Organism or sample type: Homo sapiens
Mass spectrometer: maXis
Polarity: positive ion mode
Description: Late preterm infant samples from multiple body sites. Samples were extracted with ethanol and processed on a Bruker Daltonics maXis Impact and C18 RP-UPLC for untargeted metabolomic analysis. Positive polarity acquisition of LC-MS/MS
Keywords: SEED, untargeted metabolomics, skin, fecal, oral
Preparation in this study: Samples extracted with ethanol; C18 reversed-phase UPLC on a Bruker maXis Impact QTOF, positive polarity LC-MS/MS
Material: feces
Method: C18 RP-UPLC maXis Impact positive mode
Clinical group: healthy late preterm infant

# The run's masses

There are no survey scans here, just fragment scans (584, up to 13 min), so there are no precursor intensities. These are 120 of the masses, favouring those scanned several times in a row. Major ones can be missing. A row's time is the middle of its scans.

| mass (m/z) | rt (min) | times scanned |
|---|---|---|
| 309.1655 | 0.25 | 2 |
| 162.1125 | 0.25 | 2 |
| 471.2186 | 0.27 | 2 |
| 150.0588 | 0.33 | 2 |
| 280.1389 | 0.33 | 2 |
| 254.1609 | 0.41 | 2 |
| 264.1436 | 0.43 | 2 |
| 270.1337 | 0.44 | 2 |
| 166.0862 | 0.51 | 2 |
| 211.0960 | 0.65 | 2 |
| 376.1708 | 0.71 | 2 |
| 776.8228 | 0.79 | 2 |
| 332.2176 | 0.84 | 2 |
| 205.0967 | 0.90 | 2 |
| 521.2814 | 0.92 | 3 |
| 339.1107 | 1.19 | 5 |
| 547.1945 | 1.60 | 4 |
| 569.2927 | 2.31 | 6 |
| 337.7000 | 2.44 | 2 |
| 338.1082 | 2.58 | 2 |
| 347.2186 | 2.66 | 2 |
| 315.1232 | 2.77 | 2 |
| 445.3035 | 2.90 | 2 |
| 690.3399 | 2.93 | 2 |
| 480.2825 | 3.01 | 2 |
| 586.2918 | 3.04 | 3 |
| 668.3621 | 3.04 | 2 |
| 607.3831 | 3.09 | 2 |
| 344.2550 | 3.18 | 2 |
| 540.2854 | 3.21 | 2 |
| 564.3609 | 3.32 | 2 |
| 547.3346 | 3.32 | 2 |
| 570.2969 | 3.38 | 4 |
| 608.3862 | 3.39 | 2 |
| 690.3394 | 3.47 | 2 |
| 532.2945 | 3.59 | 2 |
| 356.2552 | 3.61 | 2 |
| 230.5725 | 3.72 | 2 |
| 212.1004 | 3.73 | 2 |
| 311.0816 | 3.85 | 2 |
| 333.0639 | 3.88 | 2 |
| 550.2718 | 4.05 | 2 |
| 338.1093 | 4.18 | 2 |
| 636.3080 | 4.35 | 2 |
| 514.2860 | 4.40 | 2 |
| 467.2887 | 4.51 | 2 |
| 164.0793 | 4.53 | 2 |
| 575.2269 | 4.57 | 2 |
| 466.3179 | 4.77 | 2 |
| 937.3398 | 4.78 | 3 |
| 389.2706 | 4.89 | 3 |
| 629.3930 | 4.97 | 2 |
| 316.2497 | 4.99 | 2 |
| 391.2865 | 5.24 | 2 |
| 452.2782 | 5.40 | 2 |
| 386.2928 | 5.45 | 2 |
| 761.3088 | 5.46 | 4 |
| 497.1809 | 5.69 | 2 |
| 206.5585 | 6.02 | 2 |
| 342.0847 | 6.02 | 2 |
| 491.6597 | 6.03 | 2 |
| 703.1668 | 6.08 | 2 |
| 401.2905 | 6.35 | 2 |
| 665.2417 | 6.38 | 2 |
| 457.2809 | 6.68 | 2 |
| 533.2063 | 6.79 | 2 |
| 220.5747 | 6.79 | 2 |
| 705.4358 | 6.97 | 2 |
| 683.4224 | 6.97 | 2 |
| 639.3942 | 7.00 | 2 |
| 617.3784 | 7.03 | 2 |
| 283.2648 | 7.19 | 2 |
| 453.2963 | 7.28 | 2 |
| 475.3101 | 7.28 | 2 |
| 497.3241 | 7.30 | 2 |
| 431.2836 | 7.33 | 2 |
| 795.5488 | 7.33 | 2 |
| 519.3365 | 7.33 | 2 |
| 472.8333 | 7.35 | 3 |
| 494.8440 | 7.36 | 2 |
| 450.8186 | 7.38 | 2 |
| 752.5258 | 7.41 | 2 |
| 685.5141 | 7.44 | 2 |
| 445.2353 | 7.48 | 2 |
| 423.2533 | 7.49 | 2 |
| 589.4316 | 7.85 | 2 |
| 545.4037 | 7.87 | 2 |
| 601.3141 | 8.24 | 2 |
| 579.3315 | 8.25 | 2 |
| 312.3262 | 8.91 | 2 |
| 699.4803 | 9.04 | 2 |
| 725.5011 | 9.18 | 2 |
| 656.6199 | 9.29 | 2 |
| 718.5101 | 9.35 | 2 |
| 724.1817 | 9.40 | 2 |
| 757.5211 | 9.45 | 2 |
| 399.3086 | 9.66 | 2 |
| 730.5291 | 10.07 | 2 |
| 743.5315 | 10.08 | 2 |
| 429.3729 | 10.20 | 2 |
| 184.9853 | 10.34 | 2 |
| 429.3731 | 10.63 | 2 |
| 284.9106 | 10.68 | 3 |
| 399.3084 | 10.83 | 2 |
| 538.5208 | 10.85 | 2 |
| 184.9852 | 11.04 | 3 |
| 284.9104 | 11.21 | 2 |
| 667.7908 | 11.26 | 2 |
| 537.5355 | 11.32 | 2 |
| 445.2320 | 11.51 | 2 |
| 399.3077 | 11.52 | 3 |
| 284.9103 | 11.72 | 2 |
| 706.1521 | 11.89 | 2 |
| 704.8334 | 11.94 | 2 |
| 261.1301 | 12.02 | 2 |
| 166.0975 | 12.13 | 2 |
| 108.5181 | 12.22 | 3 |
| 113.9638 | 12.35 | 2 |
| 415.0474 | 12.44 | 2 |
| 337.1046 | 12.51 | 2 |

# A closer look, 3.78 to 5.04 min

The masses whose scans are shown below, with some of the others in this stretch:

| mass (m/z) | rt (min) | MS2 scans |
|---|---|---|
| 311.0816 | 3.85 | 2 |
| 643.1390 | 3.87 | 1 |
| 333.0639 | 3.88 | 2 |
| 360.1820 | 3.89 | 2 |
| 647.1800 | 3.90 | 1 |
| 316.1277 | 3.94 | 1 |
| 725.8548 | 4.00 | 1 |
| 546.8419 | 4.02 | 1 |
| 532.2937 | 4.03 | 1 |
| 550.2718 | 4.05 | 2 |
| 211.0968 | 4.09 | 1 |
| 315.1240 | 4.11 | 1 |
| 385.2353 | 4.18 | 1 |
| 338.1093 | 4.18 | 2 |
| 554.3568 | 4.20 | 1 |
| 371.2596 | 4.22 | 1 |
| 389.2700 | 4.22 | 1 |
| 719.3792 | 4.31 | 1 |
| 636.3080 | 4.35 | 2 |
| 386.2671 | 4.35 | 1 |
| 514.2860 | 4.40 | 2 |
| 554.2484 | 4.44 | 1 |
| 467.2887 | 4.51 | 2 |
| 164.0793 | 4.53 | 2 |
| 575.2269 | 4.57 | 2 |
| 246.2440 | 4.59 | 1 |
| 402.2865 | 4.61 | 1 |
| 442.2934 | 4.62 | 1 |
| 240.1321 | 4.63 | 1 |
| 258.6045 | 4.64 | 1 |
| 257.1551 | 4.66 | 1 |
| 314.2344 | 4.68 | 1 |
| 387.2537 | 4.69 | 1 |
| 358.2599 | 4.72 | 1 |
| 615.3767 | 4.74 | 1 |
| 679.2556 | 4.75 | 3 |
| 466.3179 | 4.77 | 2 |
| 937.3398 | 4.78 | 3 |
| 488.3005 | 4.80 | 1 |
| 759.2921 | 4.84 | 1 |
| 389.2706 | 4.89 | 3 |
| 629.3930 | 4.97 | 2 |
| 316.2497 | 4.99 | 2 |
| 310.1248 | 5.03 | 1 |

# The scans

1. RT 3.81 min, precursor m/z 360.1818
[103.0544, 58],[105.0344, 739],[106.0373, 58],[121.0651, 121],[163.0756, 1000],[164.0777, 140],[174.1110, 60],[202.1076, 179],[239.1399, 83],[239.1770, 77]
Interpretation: Tentatively Di(propylene glycol) dibenzoate, CC(COCC(C)OC(=O)c1ccccc1)OC(=O)c1ccccc1 (C20H22O5, [M+NH4]+).
Peak formulas, by exact mass: 103.0544 C8H7+; 105.0344 C7H5O+; 121.0651 C8H9O+; 163.0756 C10H11O2+; 202.1076 C9H16NO4+
Candidates for C20H22O5 [M+NH4]+, with the chance of each: Di(propylene glycol) dibenzoate, CC(COCC(C)OC(=O)c1ccccc1)OC(=O)c1ccccc1, p=61%; 2-(2-benzoyloxypropoxy)propyl benzoate, CC(COC(=O)c1ccccc1)OCC(C)OC(=O)c1ccccc1, p=14%; 2-(1-benzoyloxypropan-2-yloxy)propyl benzoate, CC(COC(=O)c1ccccc1)OC(C)COC(=O)c1ccccc1, p=6%; 3-(3-benzoyloxypropoxy)propyl benzoate, O=C(OCCCOCCCOC(=O)c1ccccc1)c1ccccc1, p=4%; none of these, p=15%

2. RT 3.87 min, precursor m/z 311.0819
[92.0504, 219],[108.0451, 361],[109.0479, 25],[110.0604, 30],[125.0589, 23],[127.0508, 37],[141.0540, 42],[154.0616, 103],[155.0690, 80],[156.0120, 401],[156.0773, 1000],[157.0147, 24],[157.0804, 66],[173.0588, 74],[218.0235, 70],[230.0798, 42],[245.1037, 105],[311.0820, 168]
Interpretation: [M+H]+ of C12H14N4O4S, probably Sulfadimethoxine, COc1cc(NS(=O)(=O)c2ccc(N)cc2)nc(OC)n1. Likely class: Benzene and substituted derivatives.
Peak formulas, by exact mass: 92.0504 C6H6N+; 108.0451 C6H6NO+; 154.0616 C6H8N3O2+; 156.0120 C6H6NO2S+; 156.0773 C6H10N3O2+; 218.0235 C6H8N3O4S+ loss of C6H7N; 245.1037 C12H13N4O2+ loss of H2O2S; 311.0820 C12H15N4O4S+ precursor
Candidates for C12H14N4O4S [M+H]+, with the chance of each: Sulfadimethoxine, COc1cc(NS(=O)(=O)c2ccc(N)cc2)nc(OC)n1, p=79%; sulphamoprine, COc1cc(OC)nc(NS(=O)(=O)c2ccc(N)cc2)n1, p=9%; Sulfadoxine, COc1ncnc(NS(=O)(=O)c2ccc(N)cc2)c1OC, p=5%; none of these, p=7%

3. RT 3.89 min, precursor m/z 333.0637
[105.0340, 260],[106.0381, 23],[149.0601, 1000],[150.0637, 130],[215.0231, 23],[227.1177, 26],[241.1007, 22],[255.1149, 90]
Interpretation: Appears at about the same time as scan 2, and together they fit one molecule, C12H14N4O4S, as [M+H]+ there and [M+Na]+ here. [M+Na]+ of C12H14N4O4S, probably Sulfadimethoxine, COc1cc(NS(=O)(=O)c2ccc(N)cc2)nc(OC)n1. Likely class: Benzene and substituted derivatives. Another ion of the same compound would help confirm this.
Peak formulas, by exact mass: 105.0340 C7H5O+; 149.0601 C9H9O2+

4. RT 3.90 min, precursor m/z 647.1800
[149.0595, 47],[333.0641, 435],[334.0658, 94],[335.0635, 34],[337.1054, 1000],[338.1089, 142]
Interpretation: Candidate ion formulas, none certain: C27H35O18+, score 0.22.

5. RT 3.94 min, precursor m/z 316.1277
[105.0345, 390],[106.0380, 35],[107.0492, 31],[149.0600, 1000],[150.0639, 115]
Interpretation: [M+H]+ of C18H18O5, probably Diethylene glycol dibenzoate, O=C(OCCOCCOC(=O)c1ccccc1)c1ccccc1. The selected precursor is its M+1 isotope peak.

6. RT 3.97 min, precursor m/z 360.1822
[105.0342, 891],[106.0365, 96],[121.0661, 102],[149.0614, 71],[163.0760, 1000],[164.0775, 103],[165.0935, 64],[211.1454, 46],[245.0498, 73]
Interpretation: Tentatively Di(propylene glycol) dibenzoate, CC(COCC(C)OC(=O)c1ccccc1)OC(=O)c1ccccc1 (C20H22O5, [M+NH4]+). Likely class: Benzene and substituted derivatives.
Peak formulas, by exact mass: 105.0342 C7H5O+; 121.0661 C8H9O+; 149.0614 C9H9O2+; 163.0760 C10H11O2+; 165.0935 C10H13O2+
Candidates for C20H22O5 [M+NH4]+, with the chance of each: Di(propylene glycol) dibenzoate, CC(COCC(C)OC(=O)c1ccccc1)OC(=O)c1ccccc1, p=62%; 2-(2-benzoyloxypropoxy)propyl benzoate, CC(COC(=O)c1ccccc1)OCC(C)OC(=O)c1ccccc1, p=14%; 2-(1-benzoyloxypropan-2-yloxy)propyl benzoate, CC(COC(=O)c1ccccc1)OC(C)COC(=O)c1ccccc1, p=6%; 3-(3-benzoyloxypropoxy)propyl benzoate, O=C(OCCCOCCCOC(=O)c1ccccc1)c1ccccc1, p=4%; none of these, p=14%

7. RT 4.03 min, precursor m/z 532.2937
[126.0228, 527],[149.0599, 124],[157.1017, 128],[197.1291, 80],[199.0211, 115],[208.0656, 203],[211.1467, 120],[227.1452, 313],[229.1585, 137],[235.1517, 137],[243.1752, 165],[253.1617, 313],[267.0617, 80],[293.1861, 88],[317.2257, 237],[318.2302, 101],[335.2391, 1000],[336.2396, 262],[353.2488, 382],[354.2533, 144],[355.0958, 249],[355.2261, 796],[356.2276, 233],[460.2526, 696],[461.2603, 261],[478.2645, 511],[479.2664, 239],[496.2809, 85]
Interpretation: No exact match. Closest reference: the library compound, CC(CCC(=O)NCCS(=O)(=O)O)C1CCC2C3C(O)CC4CC(=O)CCC4(C)C3CC(O)C12C ([M+H]+ 514.2833), shifted by +18.0106 (+H2O). That gives C26H46NO8S+. The scaffold is a hypothesis.
Peak formulas, by exact mass: 126.0228 C2H8NO3S+; 157.1017 C12H13+; 208.0656 C7H14NO4S+; 211.1467 C16H19+; 229.1585 C16H21O+; 243.1752 C17H23O+; 317.2257 C24H29+; 460.2526 C26H38NO4S+; 461.2603 C23H41O7S+ loss of C3H5NO; 478.2645 C26H40NO5S+ loss of 3 H2O

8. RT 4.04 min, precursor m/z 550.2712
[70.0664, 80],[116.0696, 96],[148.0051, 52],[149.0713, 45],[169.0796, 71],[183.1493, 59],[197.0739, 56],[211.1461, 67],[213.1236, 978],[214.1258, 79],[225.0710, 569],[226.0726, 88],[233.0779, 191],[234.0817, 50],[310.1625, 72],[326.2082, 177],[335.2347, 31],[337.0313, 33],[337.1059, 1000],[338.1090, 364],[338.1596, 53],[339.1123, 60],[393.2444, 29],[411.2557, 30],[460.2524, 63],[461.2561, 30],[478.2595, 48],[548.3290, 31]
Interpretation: By mass alone: 116.0696 C5H10NO2+, 70.0664 C4H8N+.

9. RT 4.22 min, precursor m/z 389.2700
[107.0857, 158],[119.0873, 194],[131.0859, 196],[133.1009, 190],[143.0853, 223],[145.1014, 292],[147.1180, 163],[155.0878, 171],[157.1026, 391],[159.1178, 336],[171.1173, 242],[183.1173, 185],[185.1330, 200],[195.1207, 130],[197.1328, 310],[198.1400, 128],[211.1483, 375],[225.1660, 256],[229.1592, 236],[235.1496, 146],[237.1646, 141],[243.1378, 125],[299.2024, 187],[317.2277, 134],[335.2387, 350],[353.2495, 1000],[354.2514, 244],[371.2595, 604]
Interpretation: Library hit: 3alpha,6beta,7beta,12alpha-Tetrahydroxy-5beta-cholan-24-oic Acid; C24H40O6; [M+H-2H2O]+; CC(CCC(=O)O)C1CCC2C3C(O)C(O)C4CC(O)CCC4(C)C3CC(O)C12C. Ambiguous: 1beta-Hydroxycholic acid (CC(CCC(=O)O)C1CCC2C3C(O)CC4CC(O)CC(O)C4(C)C3CC(O)C12C) fits too. (Lipids and lipid-like molecules > Steroids and steroid derivatives).
Peak formulas, by exact mass: 107.0857 C8H11+; 119.0873 C9H11+; 131.0859 C10H11+; 133.1009 C10H13+; 143.0853 C11H11+; 145.1014 C11H13+; 147.1180 C11H15+; 155.0878 C12H11+; 157.1026 C12H13+; 159.1178 C12H15+; 171.1173 C13H15+; 183.1173 C14H15+; 185.1330 C14H17+; 197.1328 C15H17+; 211.1483 C16H19+; 225.1660 C17H21+; 229.1592 C16H21O+; 243.1378 C16H19O2+; 317.2277 C24H29+; 335.2387 C24H31O+ loss of 3 H2O; 353.2495 C24H33O2+ loss of 2 H2O; 371.2595 C24H35O3+ loss of H2O

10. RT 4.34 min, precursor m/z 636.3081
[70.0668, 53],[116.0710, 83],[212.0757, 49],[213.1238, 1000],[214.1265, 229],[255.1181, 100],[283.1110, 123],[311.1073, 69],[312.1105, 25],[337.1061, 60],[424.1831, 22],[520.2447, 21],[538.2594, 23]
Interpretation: By mass alone: 116.0710 C5H10NO2+, 70.0668 C4H8N+.

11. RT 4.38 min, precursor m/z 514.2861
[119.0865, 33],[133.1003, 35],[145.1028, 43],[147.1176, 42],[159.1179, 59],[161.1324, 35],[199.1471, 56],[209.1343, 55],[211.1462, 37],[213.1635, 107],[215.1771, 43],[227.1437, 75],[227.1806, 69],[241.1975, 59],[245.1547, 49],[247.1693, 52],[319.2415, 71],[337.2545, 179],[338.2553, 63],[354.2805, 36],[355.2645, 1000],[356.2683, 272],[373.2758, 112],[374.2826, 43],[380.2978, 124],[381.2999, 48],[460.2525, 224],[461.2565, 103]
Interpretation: The ion is C26H44NO7S+. Likely class: Steroids and steroid derivatives. This scan alone may not settle the call.
Peak formulas, by exact mass: 145.1028 C11H13+; 147.1176 C11H15+; 159.1179 C12H15+; 199.1471 C15H19+; 213.1635 C16H21+; 227.1437 C16H19O+; 227.1806 C17H23+; 245.1547 C16H21O2+; 247.1693 C16H23O2+; 319.2415 C24H31+; 460.2525 C26H38NO4S+ loss of 3 H2O
Candidates for C26H43NO7S [M+H]+, with the chance of each: 7-oxo-taurodeoxycholate, CC(CCC(=O)NCCS(=O)(=O)O)C1CCC2C3C(=O)CC4CC(O)CCC4(C)C3CC(O)C12C, p=8%; CC(CCC(=O)NCCS(=O)(=O)O)C1CCC23C4C(CC(O)C12C)C1(C)CCC(O)CC1CC43O, p=3%; none of these, p=89%

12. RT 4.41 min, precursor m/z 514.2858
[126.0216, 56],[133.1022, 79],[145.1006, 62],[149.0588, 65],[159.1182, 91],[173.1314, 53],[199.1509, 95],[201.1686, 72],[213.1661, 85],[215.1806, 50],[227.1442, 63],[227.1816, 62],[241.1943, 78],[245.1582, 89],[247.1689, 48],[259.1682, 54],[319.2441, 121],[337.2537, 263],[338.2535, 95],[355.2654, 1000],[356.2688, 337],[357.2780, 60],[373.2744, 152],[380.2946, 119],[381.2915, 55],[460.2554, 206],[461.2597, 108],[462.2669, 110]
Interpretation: Likely formula C26H43NO7S ([M+H]+, ion C26H44NO7S+). Likely class: Steroids and steroid derivatives.
Peak formulas, by exact mass: 126.0216 C2H8NO3S+; 133.1022 C10H13+; 145.1006 C11H13+; 149.0588 C9H9O2+; 159.1182 C12H15+; 173.1314 C13H17+; 201.1686 C12H25S+; 215.1806 C16H23+; 227.1442 C16H19O+; 241.1943 C18H25+; 245.1582 C13H25O2S+; 247.1689 C16H23O2+; 259.1682 C17H23O2+; 338.2535 C20H36NOS+; 357.2780 C24H37O2+; 460.2554 C26H38NO4S+ loss of 3 H2O; 461.2597 C23H41O7S+ loss of C3H3N
Candidates for C26H43NO7S [M+H]+, with the chance of each: 7-oxo-taurodeoxycholate, CC(CCC(=O)NCCS(=O)(=O)O)C1CCC2C3C(=O)CC4CC(O)CCC4(C)C3CC(O)C12C, p=9%; CC(CCC(=O)NCCS(=O)(=O)O)C1CCC23C4C(CC(O)C12C)C1(C)CCC(O)CC1CC43O, p=3%; none of these, p=88%

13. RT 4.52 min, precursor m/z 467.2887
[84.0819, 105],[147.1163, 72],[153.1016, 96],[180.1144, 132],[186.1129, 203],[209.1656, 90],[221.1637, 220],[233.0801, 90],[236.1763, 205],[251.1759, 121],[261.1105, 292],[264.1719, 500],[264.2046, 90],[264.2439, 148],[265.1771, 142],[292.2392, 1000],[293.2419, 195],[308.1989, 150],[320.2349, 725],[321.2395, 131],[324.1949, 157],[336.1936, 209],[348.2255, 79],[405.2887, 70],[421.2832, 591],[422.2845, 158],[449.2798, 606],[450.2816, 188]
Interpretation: Best ion formula, uncertain: C23H39N4O6+.
Peak formulas, by exact mass: 84.0819 C5H10N+; 147.1163 C11H15+; 153.1016 C8H13N2O+; 180.1144 C9H14N3O+; 186.1129 C9H16NO3+; 209.1656 C12H21N2O+; 236.1763 C13H22N3O+; 251.1759 C14H23N2O2+; 264.1719 C14H22N3O2+; 264.2439 C16H30N3+; 292.2392 C17H30N3O+; 320.2349 C18H30N3O2+; 405.2887 C22H37N4O3+ loss of CH2O3; 421.2832 C22H37N4O4+ loss of CH2O2; 449.2798 C23H37N4O5+ loss of H2O

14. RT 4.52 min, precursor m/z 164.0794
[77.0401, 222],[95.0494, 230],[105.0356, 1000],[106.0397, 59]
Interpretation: The ion is C10H11O2+. The selected precursor is its M+1 isotope peak.

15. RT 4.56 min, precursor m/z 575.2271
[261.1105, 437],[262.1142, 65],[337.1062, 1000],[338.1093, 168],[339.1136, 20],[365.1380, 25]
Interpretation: Best ion formula, uncertain: C31H36NaO9+.

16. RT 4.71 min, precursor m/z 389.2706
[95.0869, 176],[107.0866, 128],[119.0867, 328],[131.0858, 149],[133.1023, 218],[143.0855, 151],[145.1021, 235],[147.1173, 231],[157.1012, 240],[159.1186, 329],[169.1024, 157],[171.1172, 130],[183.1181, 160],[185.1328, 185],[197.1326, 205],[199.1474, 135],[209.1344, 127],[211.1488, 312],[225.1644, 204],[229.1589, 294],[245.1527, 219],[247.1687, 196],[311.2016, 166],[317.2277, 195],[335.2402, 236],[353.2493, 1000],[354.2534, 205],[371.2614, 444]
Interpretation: Likely formula C24H40O6 ([M+H-2H2O]+, ion C24H37O4+). Likely class: Steroids and steroid derivatives.
Peak formulas, by exact mass: 95.0869 C7H11+; 107.0866 C8H11+; 119.0867 C9H11+; 131.0858 C10H11+; 133.1023 C10H13+; 143.0855 C11H11+; 145.1021 C11H13+; 147.1173 C11H15+; 157.1012 C12H13+; 159.1186 C12H15+; 169.1024 C13H13+; 171.1172 C13H15+; 183.1181 C14H15+; 185.1328 C14H17+; 197.1326 C15H17+; 199.1474 C15H19+; 209.1344 C16H17+; 211.1488 C16H19+; 225.1644 C17H21+; 229.1589 C16H21O+; 245.1527 C16H21O2+; 247.1687 C16H23O2+; 311.2016 C21H27O2+; 317.2277 C24H29+; 335.2402 C24H31O+ loss of 3 H2O; 353.2493 C24H33O2+ loss of 2 H2O; 371.2614 C24H35O3+ loss of H2O
Candidates, with the chance of each: 3beta,7alpha,12alpha-Trihydroxychol-5-en-24-oic Acid, CC(CCC(=O)O)C1CCC2C3C(O)C=C4CC(O)CCC4(C)C3CC(O)C12C as [M+H-H2O]+, p=11%; CC(CCC(=O)O)C1CCC2C3C(O)C(O)C4CC(O)CCC4(C)C3CC(O)C12C as [M+H-2H2O]+, p=5%; CC(CCC(=O)O)C1CCC2C3C(=O)C(O)C4CC(O)CCC4(C)C3CCC12C as [M+H-H2O]+, p=4%; none of these, p=80%

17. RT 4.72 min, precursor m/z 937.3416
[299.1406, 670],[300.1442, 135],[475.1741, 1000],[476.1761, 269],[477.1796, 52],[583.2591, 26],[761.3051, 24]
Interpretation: Tentatively Bilirubin diglucuronide, C=CC1=C(C)C(=Cc2[nH]c(Cc3[nH]c(C=C4NC(=O)C(C)=C4C=C)c(C)c3CCC(=O)OC3OC(C(=O)O)C(O)C(O)C3O)c(CCC(=O)OC3OC(C(=O)O)C(O)C(O)C3O)c2C)NC1=O or a related isomer (C45H52N4O18, [M+H]+). Likely class: Tetrapyrroles and derivatives.
Candidates for C45H52N4O18 [M+H]+, with the chance of each: Bilirubin diglucuronide, C=CC1=C(C)C(=Cc2[nH]c(Cc3[nH]c(C=C4NC(=O)C(C)=C4C=C)c(C)c3CCC(=O)OC3OC(C(=O)O)C(O)C(O)C3O)c(CCC(=O)OC3OC(C(=O)O)C(O)C(O)C3O)c2C)NC1=O, p=30%; C=CC1=C(C)C(OC(=O)C2OC(O)C(O)C(O)C2O)=NC1=Cc1[nH]c(Cc2[nH]c(C=C3N=C(OC(=O)C4OC(O)C(O)C(O)C4O)C(C=C)=C3C)c(C)c2CCC(=O)O)c(CCC(=O)O)c1C, p=4%; none of these, p=66%

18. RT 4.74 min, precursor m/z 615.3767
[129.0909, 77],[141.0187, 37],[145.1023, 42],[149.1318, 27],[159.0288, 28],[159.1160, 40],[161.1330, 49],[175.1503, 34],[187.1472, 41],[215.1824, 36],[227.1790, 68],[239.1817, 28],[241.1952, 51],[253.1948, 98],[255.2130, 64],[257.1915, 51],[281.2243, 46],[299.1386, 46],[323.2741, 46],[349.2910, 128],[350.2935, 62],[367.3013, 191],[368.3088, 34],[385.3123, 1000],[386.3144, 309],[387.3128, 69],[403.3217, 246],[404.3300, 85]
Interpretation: Likely formula C32H54O11 ([M+H]+, ion C32H55O11+).
Peak formulas, by exact mass: 129.0909 C7H13O2+; 145.1023 C11H13+; 159.1160 C12H15+; 161.1330 C12H17+; 187.1472 C14H19+; 227.1790 C17H23+; 241.1952 C18H25+; 253.1948 C19H25+; 255.2130 C19H27+; 257.1915 C18H25O+; 281.2243 C21H29+; 323.2741 C24H35+; 385.3123 C26H41O2+; 387.3128 C22H43O5+; 403.3217 C26H43O3+

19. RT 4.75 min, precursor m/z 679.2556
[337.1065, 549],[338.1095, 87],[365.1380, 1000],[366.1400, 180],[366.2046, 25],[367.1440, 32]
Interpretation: Candidate ion formulas, none certain: C40H39O10+, score 0.16.

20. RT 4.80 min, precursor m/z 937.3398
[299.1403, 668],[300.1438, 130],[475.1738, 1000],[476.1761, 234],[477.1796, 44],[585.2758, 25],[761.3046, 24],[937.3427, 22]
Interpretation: Tentatively Bilirubin diglucuronide, C=CC1=C(C)C(=Cc2[nH]c(Cc3[nH]c(C=C4NC(=O)C(C)=C4C=C)c(C)c3CCC(=O)OC3OC(C(=O)O)C(O)C(O)C3O)c(CCC(=O)OC3OC(C(=O)O)C(O)C(O)C3O)c2C)NC1=O or a related isomer (C45H52N4O18, [M+H]+). Likely class: Tetrapyrroles and derivatives.
Peak formulas, by exact mass: 299.1403 C17H19N2O3+; 937.3427 C45H53N4O18+ precursor
Candidates for C45H52N4O18 [M+H]+, with the chance of each: Bilirubin diglucuronide, C=CC1=C(C)C(=Cc2[nH]c(Cc3[nH]c(C=C4NC(=O)C(C)=C4C=C)c(C)c3CCC(=O)OC3OC(C(=O)O)C(O)C(O)C3O)c(CCC(=O)OC3OC(C(=O)O)C(O)C(O)C3O)c2C)NC1=O, p=30%; C=CC1=C(C)C(OC(=O)C2OC(O)C(O)C(O)C2O)=NC1=Cc1[nH]c(Cc2[nH]c(C=C3N=C(OC(=O)C4OC(O)C(O)C(O)C4O)C(C=C)=C3C)c(C)c2CCC(=O)O)c(CCC(=O)O)c1C, p=4%; none of these, p=66%

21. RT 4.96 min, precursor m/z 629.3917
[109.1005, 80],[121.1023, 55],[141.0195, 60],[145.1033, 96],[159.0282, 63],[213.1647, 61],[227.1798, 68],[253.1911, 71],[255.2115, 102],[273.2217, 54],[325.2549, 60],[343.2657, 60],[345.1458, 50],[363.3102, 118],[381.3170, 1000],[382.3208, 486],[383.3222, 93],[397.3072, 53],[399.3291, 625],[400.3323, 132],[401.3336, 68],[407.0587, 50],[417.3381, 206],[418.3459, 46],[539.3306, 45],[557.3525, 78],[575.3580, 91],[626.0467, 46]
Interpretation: Likely formula C33H56O11 ([M+H]+, ion C33H57O11+). Likely class: Steroids and steroid derivatives.
Peak formulas, by exact mass: 109.1005 C8H13+; 121.1023 C9H13+; 141.0195 C6H5O4+; 145.1033 C11H13+; 159.0282 C6H7O5+; 213.1647 C16H21+; 227.1798 C17H23+; 255.2115 C19H27+; 273.2217 C19H29O+; 325.2549 C23H33O+; 343.2657 C23H35O2+; 345.1458 C23H21O3+; 363.3102 C20H43O5+; 399.3291 C27H43O2+; 417.3381 C27H45O3+; 557.3525 C33H49O7+; 575.3580 C33H51O8+ loss of 3 H2O

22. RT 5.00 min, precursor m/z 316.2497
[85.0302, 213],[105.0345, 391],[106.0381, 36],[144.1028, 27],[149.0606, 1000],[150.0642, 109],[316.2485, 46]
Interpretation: Best ion formula, uncertain: C17H34NO4+.
Peak formulas, by exact mass: 85.0302 C4H5O2+; 105.0345 C7H5O+; 149.0606 C9H9O2+; 316.2485 C17H34NO4+ precursor

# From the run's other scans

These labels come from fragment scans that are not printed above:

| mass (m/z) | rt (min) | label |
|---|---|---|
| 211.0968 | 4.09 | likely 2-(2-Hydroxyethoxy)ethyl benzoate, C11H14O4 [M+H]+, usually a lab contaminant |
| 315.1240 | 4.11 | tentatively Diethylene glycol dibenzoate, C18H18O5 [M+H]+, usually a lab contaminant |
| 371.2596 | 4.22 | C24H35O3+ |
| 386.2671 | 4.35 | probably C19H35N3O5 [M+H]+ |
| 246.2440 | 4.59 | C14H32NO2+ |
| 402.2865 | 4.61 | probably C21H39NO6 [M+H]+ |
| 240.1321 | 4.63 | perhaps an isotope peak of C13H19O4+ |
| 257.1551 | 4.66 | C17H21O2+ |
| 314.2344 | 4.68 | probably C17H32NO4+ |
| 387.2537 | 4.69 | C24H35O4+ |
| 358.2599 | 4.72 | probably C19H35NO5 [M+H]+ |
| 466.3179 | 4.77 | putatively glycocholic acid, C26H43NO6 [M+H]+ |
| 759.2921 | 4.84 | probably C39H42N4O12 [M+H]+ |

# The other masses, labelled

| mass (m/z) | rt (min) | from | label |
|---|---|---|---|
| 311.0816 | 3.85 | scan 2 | likely Sulfadimethoxine, C12H14N4O4S [M+H]+, often an added standard |
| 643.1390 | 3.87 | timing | probably [2M+Na]+ of the molecule that gives 311.0816 (likely Sulfadimethoxine), often an added standard |
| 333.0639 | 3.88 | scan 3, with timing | probably [M+Na]+ of the molecule that gives 311.0816 (likely Sulfadimethoxine), often an added standard |
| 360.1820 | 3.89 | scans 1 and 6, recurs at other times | tentatively Di(propylene glycol) dibenzoate, C20H22O5 [M+NH4]+, usually a lab contaminant (perhaps background, or a peak's tail) |
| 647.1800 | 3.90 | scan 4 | unknown |
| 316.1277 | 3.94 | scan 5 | perhaps an isotope peak of C18H19O5+ |
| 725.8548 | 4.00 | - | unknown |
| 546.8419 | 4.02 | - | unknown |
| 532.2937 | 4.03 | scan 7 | C26H46NO8S+ |
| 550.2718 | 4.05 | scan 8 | unknown |
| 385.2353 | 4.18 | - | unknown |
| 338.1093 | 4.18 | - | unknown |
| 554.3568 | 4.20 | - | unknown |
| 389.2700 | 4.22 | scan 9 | putatively 3alpha,6beta,7beta,12alpha-Tetrahydroxy-5beta-cholan-24-oic Acid or an isomer, C24H40O6 [M+H-2H2O]+ |
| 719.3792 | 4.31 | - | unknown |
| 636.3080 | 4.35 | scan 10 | unknown |
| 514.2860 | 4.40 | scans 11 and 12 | probably C26H43NO7S [M+H]+ |
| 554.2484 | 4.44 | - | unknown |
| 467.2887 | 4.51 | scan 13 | tentatively C23H39N4O6+ |
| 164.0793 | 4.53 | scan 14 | perhaps an isotope peak of C10H11O2+ |
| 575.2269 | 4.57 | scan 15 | tentatively C31H36NaO9+ |
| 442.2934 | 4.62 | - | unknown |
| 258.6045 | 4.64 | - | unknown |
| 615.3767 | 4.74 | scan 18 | probably C32H54O11 [M+H]+ |
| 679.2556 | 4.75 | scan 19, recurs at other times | unknown (perhaps background, or a peak's tail) |
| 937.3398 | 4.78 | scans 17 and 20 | tentatively Bilirubin diglucuronide or an isomer, C45H52N4O18 [M+H]+ |
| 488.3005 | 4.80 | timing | probably [M+Na]+ of the molecule that gives 466.3179 (putatively glycocholic acid) |
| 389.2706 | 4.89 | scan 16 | probably C24H40O6 [M+H-2H2O]+ |
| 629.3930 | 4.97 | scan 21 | probably C33H56O11 [M+H]+ |
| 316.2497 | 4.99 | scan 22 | tentatively C17H34NO4+ |
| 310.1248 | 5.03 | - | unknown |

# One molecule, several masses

- At 3.85 min, 3 masses probably come from one molecule, likely Sulfadimethoxine (C12H14N4O4S), often an added standard: 311.0816 [M+H]+, 333.0639 [M+Na]+ and 643.1390 [2M+Na]+.
- At 4.77 min, 2 masses probably come from one molecule, putatively glycocholic acid (C26H43NO6): 466.3179 [M+H]+ and 488.3005 [M+Na]+.